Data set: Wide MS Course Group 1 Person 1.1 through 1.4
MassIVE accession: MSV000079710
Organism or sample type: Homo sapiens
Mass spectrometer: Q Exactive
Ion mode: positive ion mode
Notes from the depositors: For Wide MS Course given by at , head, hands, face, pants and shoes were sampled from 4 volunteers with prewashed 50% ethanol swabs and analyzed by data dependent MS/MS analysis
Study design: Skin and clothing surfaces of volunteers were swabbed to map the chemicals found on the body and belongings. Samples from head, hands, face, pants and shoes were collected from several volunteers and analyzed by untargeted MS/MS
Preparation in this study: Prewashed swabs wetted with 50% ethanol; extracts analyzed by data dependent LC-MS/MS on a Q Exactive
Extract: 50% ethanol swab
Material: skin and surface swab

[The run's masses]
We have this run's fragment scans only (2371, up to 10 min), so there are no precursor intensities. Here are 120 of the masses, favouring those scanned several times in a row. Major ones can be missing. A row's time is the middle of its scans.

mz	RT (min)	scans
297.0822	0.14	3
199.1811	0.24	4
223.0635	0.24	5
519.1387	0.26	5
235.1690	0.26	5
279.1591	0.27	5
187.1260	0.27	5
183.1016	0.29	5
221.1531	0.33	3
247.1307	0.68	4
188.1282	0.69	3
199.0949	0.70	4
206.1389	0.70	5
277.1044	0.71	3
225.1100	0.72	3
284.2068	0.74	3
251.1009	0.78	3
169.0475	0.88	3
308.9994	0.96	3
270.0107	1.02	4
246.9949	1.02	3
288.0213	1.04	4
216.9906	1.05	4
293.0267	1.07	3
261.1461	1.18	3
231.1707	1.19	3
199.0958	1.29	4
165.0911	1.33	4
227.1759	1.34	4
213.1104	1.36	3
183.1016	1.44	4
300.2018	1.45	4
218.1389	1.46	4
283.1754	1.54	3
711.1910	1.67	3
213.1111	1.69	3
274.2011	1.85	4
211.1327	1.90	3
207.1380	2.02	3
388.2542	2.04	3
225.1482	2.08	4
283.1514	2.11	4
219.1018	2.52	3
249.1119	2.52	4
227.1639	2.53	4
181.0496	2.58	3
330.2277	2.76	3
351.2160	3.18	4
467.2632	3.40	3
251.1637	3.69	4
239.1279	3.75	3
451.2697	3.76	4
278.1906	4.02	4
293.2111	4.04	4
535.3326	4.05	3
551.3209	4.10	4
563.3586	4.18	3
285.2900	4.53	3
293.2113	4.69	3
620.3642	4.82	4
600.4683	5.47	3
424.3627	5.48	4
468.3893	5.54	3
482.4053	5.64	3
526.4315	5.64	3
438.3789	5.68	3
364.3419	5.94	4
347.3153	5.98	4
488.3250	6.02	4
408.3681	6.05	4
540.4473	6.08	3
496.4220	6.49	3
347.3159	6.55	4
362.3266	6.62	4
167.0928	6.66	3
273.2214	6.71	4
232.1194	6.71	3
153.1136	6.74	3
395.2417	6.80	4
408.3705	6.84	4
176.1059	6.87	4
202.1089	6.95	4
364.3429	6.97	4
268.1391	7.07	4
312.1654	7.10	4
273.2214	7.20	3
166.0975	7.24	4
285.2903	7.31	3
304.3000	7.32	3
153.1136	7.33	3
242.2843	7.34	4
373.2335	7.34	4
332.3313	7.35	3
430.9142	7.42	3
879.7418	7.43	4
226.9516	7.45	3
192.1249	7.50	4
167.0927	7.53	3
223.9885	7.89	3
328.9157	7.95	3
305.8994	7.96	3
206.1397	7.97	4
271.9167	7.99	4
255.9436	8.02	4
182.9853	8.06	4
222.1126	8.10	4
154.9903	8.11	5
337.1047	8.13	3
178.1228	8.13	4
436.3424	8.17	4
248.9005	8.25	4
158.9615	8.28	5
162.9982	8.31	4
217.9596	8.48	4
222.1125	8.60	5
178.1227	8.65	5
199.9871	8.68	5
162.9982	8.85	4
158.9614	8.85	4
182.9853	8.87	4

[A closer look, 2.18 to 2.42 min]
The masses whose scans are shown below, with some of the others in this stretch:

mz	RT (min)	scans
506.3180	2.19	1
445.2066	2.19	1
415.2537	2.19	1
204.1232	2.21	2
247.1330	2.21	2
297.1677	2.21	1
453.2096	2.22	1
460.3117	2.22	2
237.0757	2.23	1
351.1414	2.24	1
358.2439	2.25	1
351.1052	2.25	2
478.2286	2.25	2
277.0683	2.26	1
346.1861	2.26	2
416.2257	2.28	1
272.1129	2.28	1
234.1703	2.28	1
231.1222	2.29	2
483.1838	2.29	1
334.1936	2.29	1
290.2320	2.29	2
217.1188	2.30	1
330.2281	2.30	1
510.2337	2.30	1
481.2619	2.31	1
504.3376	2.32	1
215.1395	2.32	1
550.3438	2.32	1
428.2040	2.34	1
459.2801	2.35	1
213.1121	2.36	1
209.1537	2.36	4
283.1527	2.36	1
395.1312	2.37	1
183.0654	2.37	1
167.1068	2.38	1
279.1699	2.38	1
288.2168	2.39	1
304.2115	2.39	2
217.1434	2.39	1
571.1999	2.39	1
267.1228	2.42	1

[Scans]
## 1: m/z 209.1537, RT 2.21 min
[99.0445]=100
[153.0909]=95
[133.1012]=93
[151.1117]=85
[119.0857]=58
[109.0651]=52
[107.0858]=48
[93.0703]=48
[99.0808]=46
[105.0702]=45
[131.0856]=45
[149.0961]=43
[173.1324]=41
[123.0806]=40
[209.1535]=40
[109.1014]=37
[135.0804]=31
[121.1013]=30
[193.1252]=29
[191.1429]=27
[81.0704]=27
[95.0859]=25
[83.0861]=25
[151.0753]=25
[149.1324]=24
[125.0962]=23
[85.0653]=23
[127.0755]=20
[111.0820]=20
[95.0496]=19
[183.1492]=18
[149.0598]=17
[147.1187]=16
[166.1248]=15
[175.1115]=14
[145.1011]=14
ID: Neutral losses: H2O to 191.1429, 2 H2O to 173.1324, C4H8 to 153.0909, C2H4O2 to 149.1324. By mass alone: 151.1117 C10H15O+, 149.1324 C11H17+, 149.0961 C10H13O+, 135.0804 C9H11O+, 133.1012 C10H13+, 127.0755 C7H11O2+, 125.0962 C8H13O+, 123.0806 C8H11O+, 121.1013 C9H13+, 119.0857 C9H11+, 109.1014 C8H13+, 109.0651 C7H9O+, 107.0858 C8H11+, 105.0702 C8H9+, 99.0808 C6H11O+, 99.0445 C5H7O2+, 95.0859 C7H11+, 95.0496 C6H7O+, 93.0703 C7H9+, 85.0653 C5H9O+, 83.0861 C6H11+, 81.0704 C6H9+.

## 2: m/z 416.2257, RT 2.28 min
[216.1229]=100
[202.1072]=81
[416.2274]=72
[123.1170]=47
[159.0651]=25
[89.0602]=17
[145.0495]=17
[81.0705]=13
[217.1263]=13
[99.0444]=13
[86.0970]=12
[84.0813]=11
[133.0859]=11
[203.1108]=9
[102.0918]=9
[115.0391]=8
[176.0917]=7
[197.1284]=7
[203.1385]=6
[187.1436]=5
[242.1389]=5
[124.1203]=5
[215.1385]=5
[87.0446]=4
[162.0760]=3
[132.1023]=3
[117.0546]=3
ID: Likely formula C20H33NO8 ([M+H]+, ion C20H34NO8+). Confidence 0.95.
Peaks:
- 416.2274 = precursor
- 242.1389 = C12H20NO4+
- 216.1229 = C10H18NO4+
- 202.1072 = C9H16NO4+
- 176.0917 = C7H14NO4+
- 159.0651 = C7H11O4+
- 145.0495 = C6H9O4+
- 133.0859 = C6H13O3+
- 123.1170 = C9H15+
- 115.0391 = C5H7O3+
- 102.0918 = C5H12NO+
- 99.0444 = C5H7O2+
- 89.0602 = C4H9O2+
- 87.0446 = C4H7O2+
- 86.0970 = C5H12N+
- 84.0813 = C5H10N+
- 81.0705 = C6H9+

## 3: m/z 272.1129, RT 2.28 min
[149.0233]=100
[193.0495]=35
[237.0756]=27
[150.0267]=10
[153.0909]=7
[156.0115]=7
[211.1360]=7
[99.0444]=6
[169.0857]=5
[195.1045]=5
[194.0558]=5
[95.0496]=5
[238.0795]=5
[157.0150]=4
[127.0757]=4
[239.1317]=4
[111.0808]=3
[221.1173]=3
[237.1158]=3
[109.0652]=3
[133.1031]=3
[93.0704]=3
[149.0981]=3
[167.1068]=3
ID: Likely formula C12H14O6 ([M+NH4]+, ion C12H18NO6+). Confidence 0.96. Class: Benzene and substituted derivatives.
Chance of each structure for C12H14O6 [M+NH4]+:
- Bis(2-Hydroxyethyl) terephthalate, O=C(OCCO)c1ccc(C(=O)OCCO)cc1 (21%)
- something else (79%)
Peaks:
- 237.0756 = C12H13O5+ loss of H2O + NH3
- 193.0495 = C10H9O4+
- 169.0857 = C9H13O3+
- 153.0909 = C9H13O2+
- 149.0233 = C8H5O3+
- 99.0444 = C5H7O2+
- 95.0496 = C6H7O+

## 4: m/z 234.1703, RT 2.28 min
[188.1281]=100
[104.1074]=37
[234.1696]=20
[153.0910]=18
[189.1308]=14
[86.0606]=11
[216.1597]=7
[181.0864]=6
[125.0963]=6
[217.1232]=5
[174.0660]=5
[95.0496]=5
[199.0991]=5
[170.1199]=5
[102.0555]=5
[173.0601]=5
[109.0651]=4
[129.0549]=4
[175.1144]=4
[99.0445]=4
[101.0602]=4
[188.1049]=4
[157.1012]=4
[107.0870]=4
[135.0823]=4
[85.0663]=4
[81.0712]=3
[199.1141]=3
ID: Tentatively N-(3-ethoxypropyl)-2,4-dihydroxy-3,3-dimethylbutanamide, CCOCCCNC(=O)C(O)C(C)(C)CO (C11H23NO4, [M+H]+). Confidence 0.60.
Chance of each structure for C11H23NO4 [M+H]+:
- N-(3-ethoxypropyl)-2,4-dihydroxy-3,3-dimethylbutanamide, CCOCCCNC(=O)C(O)C(C)(C)CO (60%)
- 2,4-dihydroxy-N-(4-hydroxypentyl)-3,3-dimethylbutanamide, CC(O)CCCNC(=O)C(O)C(C)(C)CO (5%)
- something else (35%)
Peaks:
- 234.1696 = precursor
- 216.1597 = C11H22NO3+ loss of H2O
- 188.1281 = C9H18NO3+ loss of C2H6O
- 153.0910 = C9H13O2+
- 125.0963 = C8H13O+
- 109.0651 = C7H9O+
- 104.1074 = C5H14NO+
- 102.0555 = C4H8NO2+
- 99.0445 = C5H7O2+
- 95.0496 = C6H7O+
- 86.0606 = C4H8NO+

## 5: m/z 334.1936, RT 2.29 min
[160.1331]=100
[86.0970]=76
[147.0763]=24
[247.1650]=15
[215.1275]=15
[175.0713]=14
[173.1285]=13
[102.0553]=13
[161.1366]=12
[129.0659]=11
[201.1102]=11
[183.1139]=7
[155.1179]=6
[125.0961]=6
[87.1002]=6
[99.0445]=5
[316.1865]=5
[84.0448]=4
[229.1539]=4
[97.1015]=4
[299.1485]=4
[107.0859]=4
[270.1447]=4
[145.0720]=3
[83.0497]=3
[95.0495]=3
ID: Candidate ion formulas, none certain: C19H29NO2P+, score 0.79. Top candidate: [M+H]+ of C19H28NO2P. By mass alone: 160.1331 C8H18NO2+, 125.0961 C8H13O+, 102.0553 C4H8NO2+, 99.0445 C5H7O2+, 86.0970 C5H12N+.

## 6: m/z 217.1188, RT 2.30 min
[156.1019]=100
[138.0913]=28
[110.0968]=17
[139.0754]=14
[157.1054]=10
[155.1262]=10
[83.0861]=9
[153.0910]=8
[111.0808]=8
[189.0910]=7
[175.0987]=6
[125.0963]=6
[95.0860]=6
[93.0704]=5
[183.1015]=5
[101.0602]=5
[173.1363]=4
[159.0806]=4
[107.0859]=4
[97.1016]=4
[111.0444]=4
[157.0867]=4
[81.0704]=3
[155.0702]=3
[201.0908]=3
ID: Likely formula C9H16N2O4 ([M+H]+, ion C9H17N2O4+). Confidence 0.78.
Chance of each structure for C9H16N2O4 [M+H]+:
- NC(=O)NC(=O)CCCCCCC(=O)O (in silico) (19%)
- something else (81%)
Peaks:
- 156.1019 = C8H14NO2+ loss of CH3NO2
- 139.0754 = C8H11O2+ loss of CH6N2O2
- 138.0913 = C8H12NO+ loss of CH5NO3
- 125.0963 = C8H13O+ loss of CH4N2O3
- 111.0808 = C7H11O+
- 110.0968 = C7H12N+
- 101.0602 = C5H9O2+
- 95.0860 = C7H11+
- 93.0704 = C7H9+
- 83.0861 = C6H11+

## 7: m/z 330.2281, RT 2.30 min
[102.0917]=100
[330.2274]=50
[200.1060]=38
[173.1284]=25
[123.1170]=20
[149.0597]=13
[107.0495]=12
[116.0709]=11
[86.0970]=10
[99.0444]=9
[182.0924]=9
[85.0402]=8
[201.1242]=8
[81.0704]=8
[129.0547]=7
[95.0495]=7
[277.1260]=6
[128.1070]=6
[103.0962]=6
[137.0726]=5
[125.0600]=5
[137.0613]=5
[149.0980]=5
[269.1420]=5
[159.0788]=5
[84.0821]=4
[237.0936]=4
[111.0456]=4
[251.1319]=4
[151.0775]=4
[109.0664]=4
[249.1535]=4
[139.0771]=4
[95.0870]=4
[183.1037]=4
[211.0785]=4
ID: Likely formula C17H31NO5 ([M+H]+, ion C17H32NO5+). A better scan would help confirm this. Confidence 0.78.
Chance of each structure for C17H31NO5 [M+H]+:
- CCOC(=O)CCC(=O)OC1CC(C)(C)N(CCO)C(C)(C)C1 (in silico) (16%)
- CCOC(=O)CCC(=O)OC(C)N1C(C)(C)CC(O)CC1(C)C (3%)
- something else (81%)
Peaks:
- 330.2274 = precursor
- 149.0597 = C9H9O2+
- 129.0547 = C6H9O3+
- 128.1070 = C7H14NO+
- 125.0600 = C7H9O2+
- 123.1170 = C9H15+
- 116.0709 = C5H10NO2+
- 107.0495 = C7H7O+
- 102.0917 = C5H12NO+
- 99.0444 = C5H7O2+
- 95.0495 = C6H7O+
- 86.0970 = C5H12N+
- 81.0704 = C6H9+

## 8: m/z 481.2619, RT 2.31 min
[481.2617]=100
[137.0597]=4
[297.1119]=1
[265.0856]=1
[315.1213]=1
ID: Tentatively decaethylene glycol, OCCOCCOCCOCCOCCOCCOCCOCCOCCOCCO (C20H42O11, [M+Na]+). Another ion of the same compound would help confirm this. Confidence 0.67.
Peaks:
- 481.2617 = precursor
- 137.0597 = C8H9O2+

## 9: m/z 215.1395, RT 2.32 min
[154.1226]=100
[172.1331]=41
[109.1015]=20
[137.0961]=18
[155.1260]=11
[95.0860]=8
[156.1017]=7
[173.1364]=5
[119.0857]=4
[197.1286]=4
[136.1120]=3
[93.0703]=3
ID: Likely formula C10H18N2O3 ([M+H]+, ion C10H19N2O3+). Confidence 0.95.
Chance of each structure for C10H18N2O3 [M+H]+:
- Dethiobiotin, CC1NC(=O)NC1CCCCCC(=O)O (39%)
- 2-[1-[(carbamoylamino)methyl]cyclohexyl]acetic acid, NC(=O)NCC1(CC(=O)O)CCCCC1 (4%)
- something else (57%)
Peaks:
- 172.1331 = C9H18NO2+ loss of HNCO
- 156.1017 = C8H14NO2+ loss of C2H5NO
- 154.1226 = C9H16NO+ loss of CH3NO2
- 137.0961 = C9H13O+ loss of CH6N2O2
- 119.0857 = C9H11+
- 109.1015 = C8H13+
- 95.0860 = C7H11+

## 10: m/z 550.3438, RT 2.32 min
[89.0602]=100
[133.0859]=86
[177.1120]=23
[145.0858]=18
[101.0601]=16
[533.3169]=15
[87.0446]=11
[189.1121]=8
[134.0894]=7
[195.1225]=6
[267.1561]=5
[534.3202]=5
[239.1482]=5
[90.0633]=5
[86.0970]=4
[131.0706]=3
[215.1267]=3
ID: [M+NH4]+ of C23H48O13; a weak lead is OCCOCCOCCOCC(COCCOCCO)(COCCOCCO)COCCOCCO or something close to it. Confidence 0.51.
Peaks:
- 533.3169 = C23H49O13+ loss of NH3
- 239.1482 = C10H23O6+
- 195.1225 = C8H19O5+
- 189.1121 = C9H17O4+
- 177.1120 = C8H17O4+
- 145.0858 = C7H13O3+
- 133.0859 = C6H13O3+
- 101.0601 = C5H9O2+
- 89.0602 = C4H9O2+
- 87.0446 = C4H7O2+

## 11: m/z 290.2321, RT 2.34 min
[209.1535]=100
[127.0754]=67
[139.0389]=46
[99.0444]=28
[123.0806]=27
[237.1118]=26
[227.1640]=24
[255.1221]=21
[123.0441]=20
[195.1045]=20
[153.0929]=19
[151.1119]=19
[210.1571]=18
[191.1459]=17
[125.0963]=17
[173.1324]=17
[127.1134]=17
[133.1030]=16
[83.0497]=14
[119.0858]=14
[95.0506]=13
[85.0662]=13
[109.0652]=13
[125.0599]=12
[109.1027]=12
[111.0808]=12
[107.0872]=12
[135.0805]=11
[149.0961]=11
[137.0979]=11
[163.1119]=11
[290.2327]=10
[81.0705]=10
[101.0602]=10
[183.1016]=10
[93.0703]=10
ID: Likely formula C15H28O4 ([M+NH4]+, ion C15H32NO4+). A better scan would help confirm this. Confidence 0.71.
Peaks:
- 290.2327 = precursor
- 227.1640 = C13H23O3+
- 209.1535 = C13H21O2+
- 173.1324 = C13H17+
- 151.1119 = C10H15O+
- 149.0961 = C10H13O+
- 135.0805 = C9H11O+
- 127.0754 = C7H11O2+
- 125.0963 = C8H13O+
- 125.0599 = C7H9O2+
- 123.0806 = C8H11O+
- 123.0441 = C7H7O2+
- 119.0858 = C9H11+
- 111.0808 = C7H11O+
- 109.0652 = C7H9O+
- 101.0602 = C5H9O2+
- 99.0444 = C5H7O2+
- 93.0703 = C7H9+
- 83.0497 = C5H7O+
- 81.0705 = C6H9+

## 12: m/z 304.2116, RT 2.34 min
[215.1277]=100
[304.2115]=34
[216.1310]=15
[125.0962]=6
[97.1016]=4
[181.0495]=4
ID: Likely formula C15H30NO5 ([M]+, ion C15H30NO5+). Confidence 0.79.
Chance of each structure for C15H30NO5 [M]+:
- C[N+](C)(CCO)CCOC(=O)CCCCCCCC(=O)O (in silico) (18%)
- something else (82%)
Peaks:
- 304.2115 = precursor
- 215.1277 = C11H19O4+ loss of C4H11NO
- 125.0962 = C8H13O+
- 97.1016 = C7H13+

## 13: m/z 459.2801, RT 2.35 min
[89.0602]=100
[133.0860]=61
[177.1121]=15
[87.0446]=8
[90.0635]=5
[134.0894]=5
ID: Comes out with scan 8, and together they fit one molecule, C20H42O11, as [M+Na]+ there and [M+H]+ here. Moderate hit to decaethylene glycol, O(CCOCCOCCO)CCOCCOCCOCCOCCOCCOCCO; C20H42O11 as [M+H]+. The formula is firmer than the structure. (Organooxygen compounds).
Peaks:
- 177.1121 = C8H17O4+
- 133.0860 = C6H13O3+
- 89.0602 = C4H9O2+
- 87.0446 = C4H7O2+

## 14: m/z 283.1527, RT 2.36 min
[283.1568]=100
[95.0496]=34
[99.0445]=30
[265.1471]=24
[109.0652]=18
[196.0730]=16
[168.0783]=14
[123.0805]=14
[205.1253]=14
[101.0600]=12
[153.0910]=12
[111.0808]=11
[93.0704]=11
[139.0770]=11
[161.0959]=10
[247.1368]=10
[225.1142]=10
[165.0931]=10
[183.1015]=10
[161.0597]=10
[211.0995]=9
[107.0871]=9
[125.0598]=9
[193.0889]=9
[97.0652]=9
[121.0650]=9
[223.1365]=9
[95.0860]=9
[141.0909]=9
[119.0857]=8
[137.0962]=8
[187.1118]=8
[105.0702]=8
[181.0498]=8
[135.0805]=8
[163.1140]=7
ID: By mass alone: 141.0909 C8H13O2+, 137.0962 C9H13O+, 135.0805 C9H11O+, 125.0598 C7H9O2+, 123.0805 C8H11O+, 121.0650 C8H9O+, 119.0857 C9H11+, 111.0808 C7H11O+, 109.0652 C7H9O+, 105.0702 C8H9+, 101.0600 C5H9O2+, 99.0445 C5H7O2+, 97.0652 C6H9O+, 95.0860 C7H11+, 95.0496 C6H7O+, 93.0704 C7H9+.

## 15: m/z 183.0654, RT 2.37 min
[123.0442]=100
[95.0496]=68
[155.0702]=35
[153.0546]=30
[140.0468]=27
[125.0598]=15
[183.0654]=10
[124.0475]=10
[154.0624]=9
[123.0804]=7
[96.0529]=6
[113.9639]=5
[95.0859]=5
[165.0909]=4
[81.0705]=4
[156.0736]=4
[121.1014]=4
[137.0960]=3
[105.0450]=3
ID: Likely formula C9H10O4 ([M+H]+, ion C9H11O4+). Confidence 0.98.
Chance of each structure for C9H10O4 [M+H]+:
- Syringaldehyde, COc1cc(C=O)cc(OC)c1O (29%)
- 5-hydroxy-2,4-dimethoxybenzaldehyde, COc1cc(OC)c(C=O)cc1O (3%)
- 4-hydroxy-2,5-dimethoxybenzaldehyde, COc1cc(C=O)c(OC)cc1O (3%)
- something else (65%)
Peaks:
- 183.0654 = precursor
- 155.0702 = C8H11O3+ loss of CO
- 153.0546 = C8H9O3+ loss of CH2O
- 140.0468 = C7H8O3+•
- 125.0598 = C7H9O2+ loss of C2H2O2
- 123.0442 = C7H7O2+ loss of C2H4O2
- 95.0859 = C7H11+ loss of C2O4
- 95.0496 = C6H7O+ loss of C3H4O3

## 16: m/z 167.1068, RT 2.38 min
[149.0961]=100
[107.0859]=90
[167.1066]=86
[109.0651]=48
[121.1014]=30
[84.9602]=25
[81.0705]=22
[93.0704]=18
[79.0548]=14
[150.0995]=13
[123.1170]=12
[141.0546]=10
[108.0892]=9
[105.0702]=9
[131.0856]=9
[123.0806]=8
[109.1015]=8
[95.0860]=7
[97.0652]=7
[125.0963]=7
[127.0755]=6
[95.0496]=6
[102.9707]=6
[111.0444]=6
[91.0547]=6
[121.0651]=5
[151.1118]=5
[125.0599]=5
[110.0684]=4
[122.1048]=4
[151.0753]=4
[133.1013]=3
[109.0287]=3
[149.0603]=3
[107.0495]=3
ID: Ion formula C10H15O2+; adduct and structure open. Confidence 1.00.
Peaks:
- 167.1066 = precursor
- 149.0961 = C10H13O+ loss of H2O
- 131.0856 = C10H11+ loss of 2 H2O
- 127.0755 = C7H11O2+ loss of C3H4
- 125.0963 = C8H13O+ loss of C2H2O
- 125.0599 = C7H9O2+ loss of C3H6
- 123.1170 = C9H15+ loss of CO2
- 123.0806 = C8H11O+ loss of C2H4O
- 121.1014 = C9H13+ loss of CH2O2
- 121.0651 = C8H9O+ loss of C2H6O
- 111.0444 = C6H7O2+ loss of C4H8
- 109.1015 = C8H13+ loss of C2H2O2
- 109.0651 = C7H9O+ loss of C3H6O
- 107.0859 = C8H11+ loss of C2H4O2
- 105.0702 = C8H9+ loss of C2H6O2
- 97.0652 = C6H9O+ loss of C4H6O
- 95.0860 = C7H11+ loss of C3H4O2
- 95.0496 = C6H7O+ loss of C4H8O
- 93.0704 = C7H9+ loss of C3H6O2
- 91.0547 = C7H7+ loss of C3H8O2
- 81.0705 = C6H9+ loss of C4H6O2
- 79.0548 = C6H7+ loss of C4H8O2

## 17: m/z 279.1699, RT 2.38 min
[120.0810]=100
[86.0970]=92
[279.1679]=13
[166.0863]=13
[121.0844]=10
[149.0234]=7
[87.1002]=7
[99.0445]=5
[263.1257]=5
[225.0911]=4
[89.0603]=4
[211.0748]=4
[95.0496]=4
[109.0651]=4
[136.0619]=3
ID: Formula C15H22N2O3, ion [M+H]+. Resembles H-Leu-Phe-OH (CC(C)CC(N)C(=O)NC(Cc1ccccc1)C(=O)O) but not peak for peak; possibly an isomer. The isomer H-Phe-Leu-OH (CC(C)CC(NC(=O)C(N)Cc1ccccc1)C(=O)O) fits about as well.
Peaks:
- 279.1679 = precursor
- 166.0863 = C9H12NO2+
- 120.0810 = C8H10N+
- 86.0970 = C5H12N+

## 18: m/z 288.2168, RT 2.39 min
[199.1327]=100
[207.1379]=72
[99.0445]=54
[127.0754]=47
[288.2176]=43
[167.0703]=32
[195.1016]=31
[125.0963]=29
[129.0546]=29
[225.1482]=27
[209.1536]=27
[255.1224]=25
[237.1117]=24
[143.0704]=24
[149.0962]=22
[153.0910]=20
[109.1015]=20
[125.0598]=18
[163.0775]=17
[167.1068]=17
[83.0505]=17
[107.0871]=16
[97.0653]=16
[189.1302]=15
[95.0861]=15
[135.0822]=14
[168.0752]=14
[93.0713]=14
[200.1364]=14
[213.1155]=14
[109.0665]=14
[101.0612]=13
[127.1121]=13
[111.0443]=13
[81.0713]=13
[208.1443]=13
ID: Ion formula probably C15H30NO4+. Confidence 0.63.
Peaks:
- 288.2176 = precursor
- 225.1482 = C13H21O3+
- 209.1536 = C13H21O2+
- 207.1379 = C13H19O2+
- 199.1327 = C11H19O3+ loss of C4H11NO
- 153.0910 = C9H13O2+
- 149.0962 = C10H13O+
- 143.0704 = C7H11O3+
- 129.0546 = C6H9O3+
- 127.1121 = C8H15O+
- 127.0754 = C7H11O2+
- 125.0963 = C8H13O+
- 125.0598 = C7H9O2+
- 111.0443 = C6H7O2+
- 109.1015 = C8H13+
- 99.0445 = C5H7O2+
- 97.0653 = C6H9O+
- 95.0861 = C7H11+

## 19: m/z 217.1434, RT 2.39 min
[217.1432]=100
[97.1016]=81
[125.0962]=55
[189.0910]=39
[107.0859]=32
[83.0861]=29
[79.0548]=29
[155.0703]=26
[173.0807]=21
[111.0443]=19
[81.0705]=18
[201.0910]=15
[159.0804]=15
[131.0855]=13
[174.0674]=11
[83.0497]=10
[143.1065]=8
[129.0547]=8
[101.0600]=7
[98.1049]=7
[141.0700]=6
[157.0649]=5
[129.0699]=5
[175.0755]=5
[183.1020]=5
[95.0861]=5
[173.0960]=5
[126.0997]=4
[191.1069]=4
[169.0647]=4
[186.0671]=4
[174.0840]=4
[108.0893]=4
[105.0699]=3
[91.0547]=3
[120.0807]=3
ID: Likely formula C11H20O4 ([M+H]+, ion C11H21O4+). Confidence 0.79.
Peaks:
- 217.1432 = precursor
- 183.1020 = C10H15O3+
- 173.0807 = C8H13O4+ loss of C3H8
- 155.0703 = C8H11O3+
- 143.1065 = C8H15O2+ loss of C3H6O2
- 131.0855 = C10H11+
- 129.0699 = C10H9+
- 129.0547 = C6H9O3+ loss of C5H12O
- 125.0962 = C8H13O+ loss of C3H8O3
- 111.0443 = C6H7O2+
- 107.0859 = C8H11+
- 105.0699 = C8H9+
- 101.0600 = C5H9O2+
- 97.1016 = C7H13+
- 95.0861 = C7H11+
- 83.0861 = C6H11+
- 83.0497 = C5H7O+
- 81.0705 = C6H9+
- 79.0548 = C6H7+

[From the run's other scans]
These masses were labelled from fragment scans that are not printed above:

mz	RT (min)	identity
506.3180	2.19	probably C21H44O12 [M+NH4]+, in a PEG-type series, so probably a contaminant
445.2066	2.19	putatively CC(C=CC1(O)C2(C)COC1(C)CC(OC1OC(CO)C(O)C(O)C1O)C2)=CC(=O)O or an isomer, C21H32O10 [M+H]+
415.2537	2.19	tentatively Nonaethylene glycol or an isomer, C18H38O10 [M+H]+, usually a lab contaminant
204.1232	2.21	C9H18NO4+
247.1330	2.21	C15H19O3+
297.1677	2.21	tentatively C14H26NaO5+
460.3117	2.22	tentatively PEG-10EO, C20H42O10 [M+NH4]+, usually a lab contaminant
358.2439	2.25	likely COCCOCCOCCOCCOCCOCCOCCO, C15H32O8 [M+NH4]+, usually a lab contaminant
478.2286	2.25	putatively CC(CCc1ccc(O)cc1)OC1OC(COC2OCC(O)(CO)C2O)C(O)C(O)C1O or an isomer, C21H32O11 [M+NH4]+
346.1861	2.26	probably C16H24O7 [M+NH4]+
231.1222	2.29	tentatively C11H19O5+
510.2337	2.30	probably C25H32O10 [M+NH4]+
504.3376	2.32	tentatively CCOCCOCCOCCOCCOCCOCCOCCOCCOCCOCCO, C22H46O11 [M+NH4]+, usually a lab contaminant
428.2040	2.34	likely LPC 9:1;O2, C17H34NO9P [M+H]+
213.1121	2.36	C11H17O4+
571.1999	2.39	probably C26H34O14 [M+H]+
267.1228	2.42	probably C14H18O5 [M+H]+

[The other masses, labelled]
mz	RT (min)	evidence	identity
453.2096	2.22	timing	probably [M+K]+ of the molecule that gives 415.2537 (tentatively Nonaethylene glycol or an isomer), usually a lab contaminant
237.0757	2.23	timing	probably [M+H-H2O]+ of the molecule that gives 272.1129 (C12H14O6)
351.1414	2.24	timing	probably [M+Na]+ of the molecule that gives 346.1861 (C16H24O7)
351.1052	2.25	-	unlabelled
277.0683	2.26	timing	probably [M+Na]+ of the molecule that gives 272.1129 (C12H14O6)
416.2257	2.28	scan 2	probably C20H33NO8 [M+H]+
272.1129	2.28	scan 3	probably C12H14O6 [M+NH4]+
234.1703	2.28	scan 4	tentatively N-(3-ethoxypropyl)-2,4-dihydroxy-3,3-dimethylbutanamide, C11H23NO4 [M+H]+
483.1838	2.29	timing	probably [M+Na]+ of the molecule that gives 478.2286 (C21H32O11)
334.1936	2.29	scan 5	unlabelled
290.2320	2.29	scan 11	probably C15H28O4 [M+NH4]+
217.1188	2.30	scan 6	probably C9H16N2O4 [M+H]+
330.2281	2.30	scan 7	probably C17H31NO5 [M+H]+
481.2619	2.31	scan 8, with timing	probably [M+Na]+ of the molecule that gives 459.2801 (tentatively decaethylene glycol or an isomer), usually a lab contaminant
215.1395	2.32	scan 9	probably C10H18N2O3 [M+H]+
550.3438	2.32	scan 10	tentatively OCCOCCOCCOCC(COCCOCCO)(COCCOCCO)COCCOCCO or an isomer, C23H48O13 [M+NH4]+, usually a lab contaminant
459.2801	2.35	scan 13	tentatively decaethylene glycol or an isomer, C20H42O11 [M+H]+, usually a lab contaminant
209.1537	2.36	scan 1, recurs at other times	unlabelled (perhaps background, or a peak's tail)
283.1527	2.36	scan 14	unlabelled
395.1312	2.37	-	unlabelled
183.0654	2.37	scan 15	probably C9H10O4 [M+H]+
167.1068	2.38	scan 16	C10H15O2+
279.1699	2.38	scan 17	tentatively H-Leu-Phe-OH or an isomer, C15H22N2O3 [M+H]+
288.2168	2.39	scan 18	tentatively C15H30NO4+
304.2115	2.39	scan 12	probably C15H30NO5 [M]+
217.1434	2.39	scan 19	probably C11H20O4 [M+H]+

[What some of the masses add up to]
- At 2.19 min, 2 masses probably come from one molecule, tentatively Nonaethylene glycol or an isomer (C18H38O10), usually a lab contaminant: 415.2537 [M+H]+ and 453.2096 [M+K]+.
- At 2.25 min, 2 masses probably come from one molecule, putatively CC(CCc1ccc(O)cc1)OC1OC(COC2OCC(O)(CO)C2O)C(O)C(O)C1O or an isomer (C21H32O11): 478.2286 [M+NH4]+ and 483.1838 [M+Na]+.
- At 2.26 min, 2 masses probably come from one molecule, C16H24O7: 346.1861 [M+NH4]+ and 351.1414 [M+Na]+.
- At 2.28 min, 3 masses probably come from one molecule, C12H14O6: 272.1129 [M+NH4]+, 277.0683 [M+Na]+ and 237.0757 [M+H-H2O]+.
- At 2.35 min, 2 masses probably come from one molecule, tentatively decaethylene glycol or an isomer (C20H42O11), usually a lab contaminant: 459.2801 [M+H]+ and 481.2619 [M+Na]+.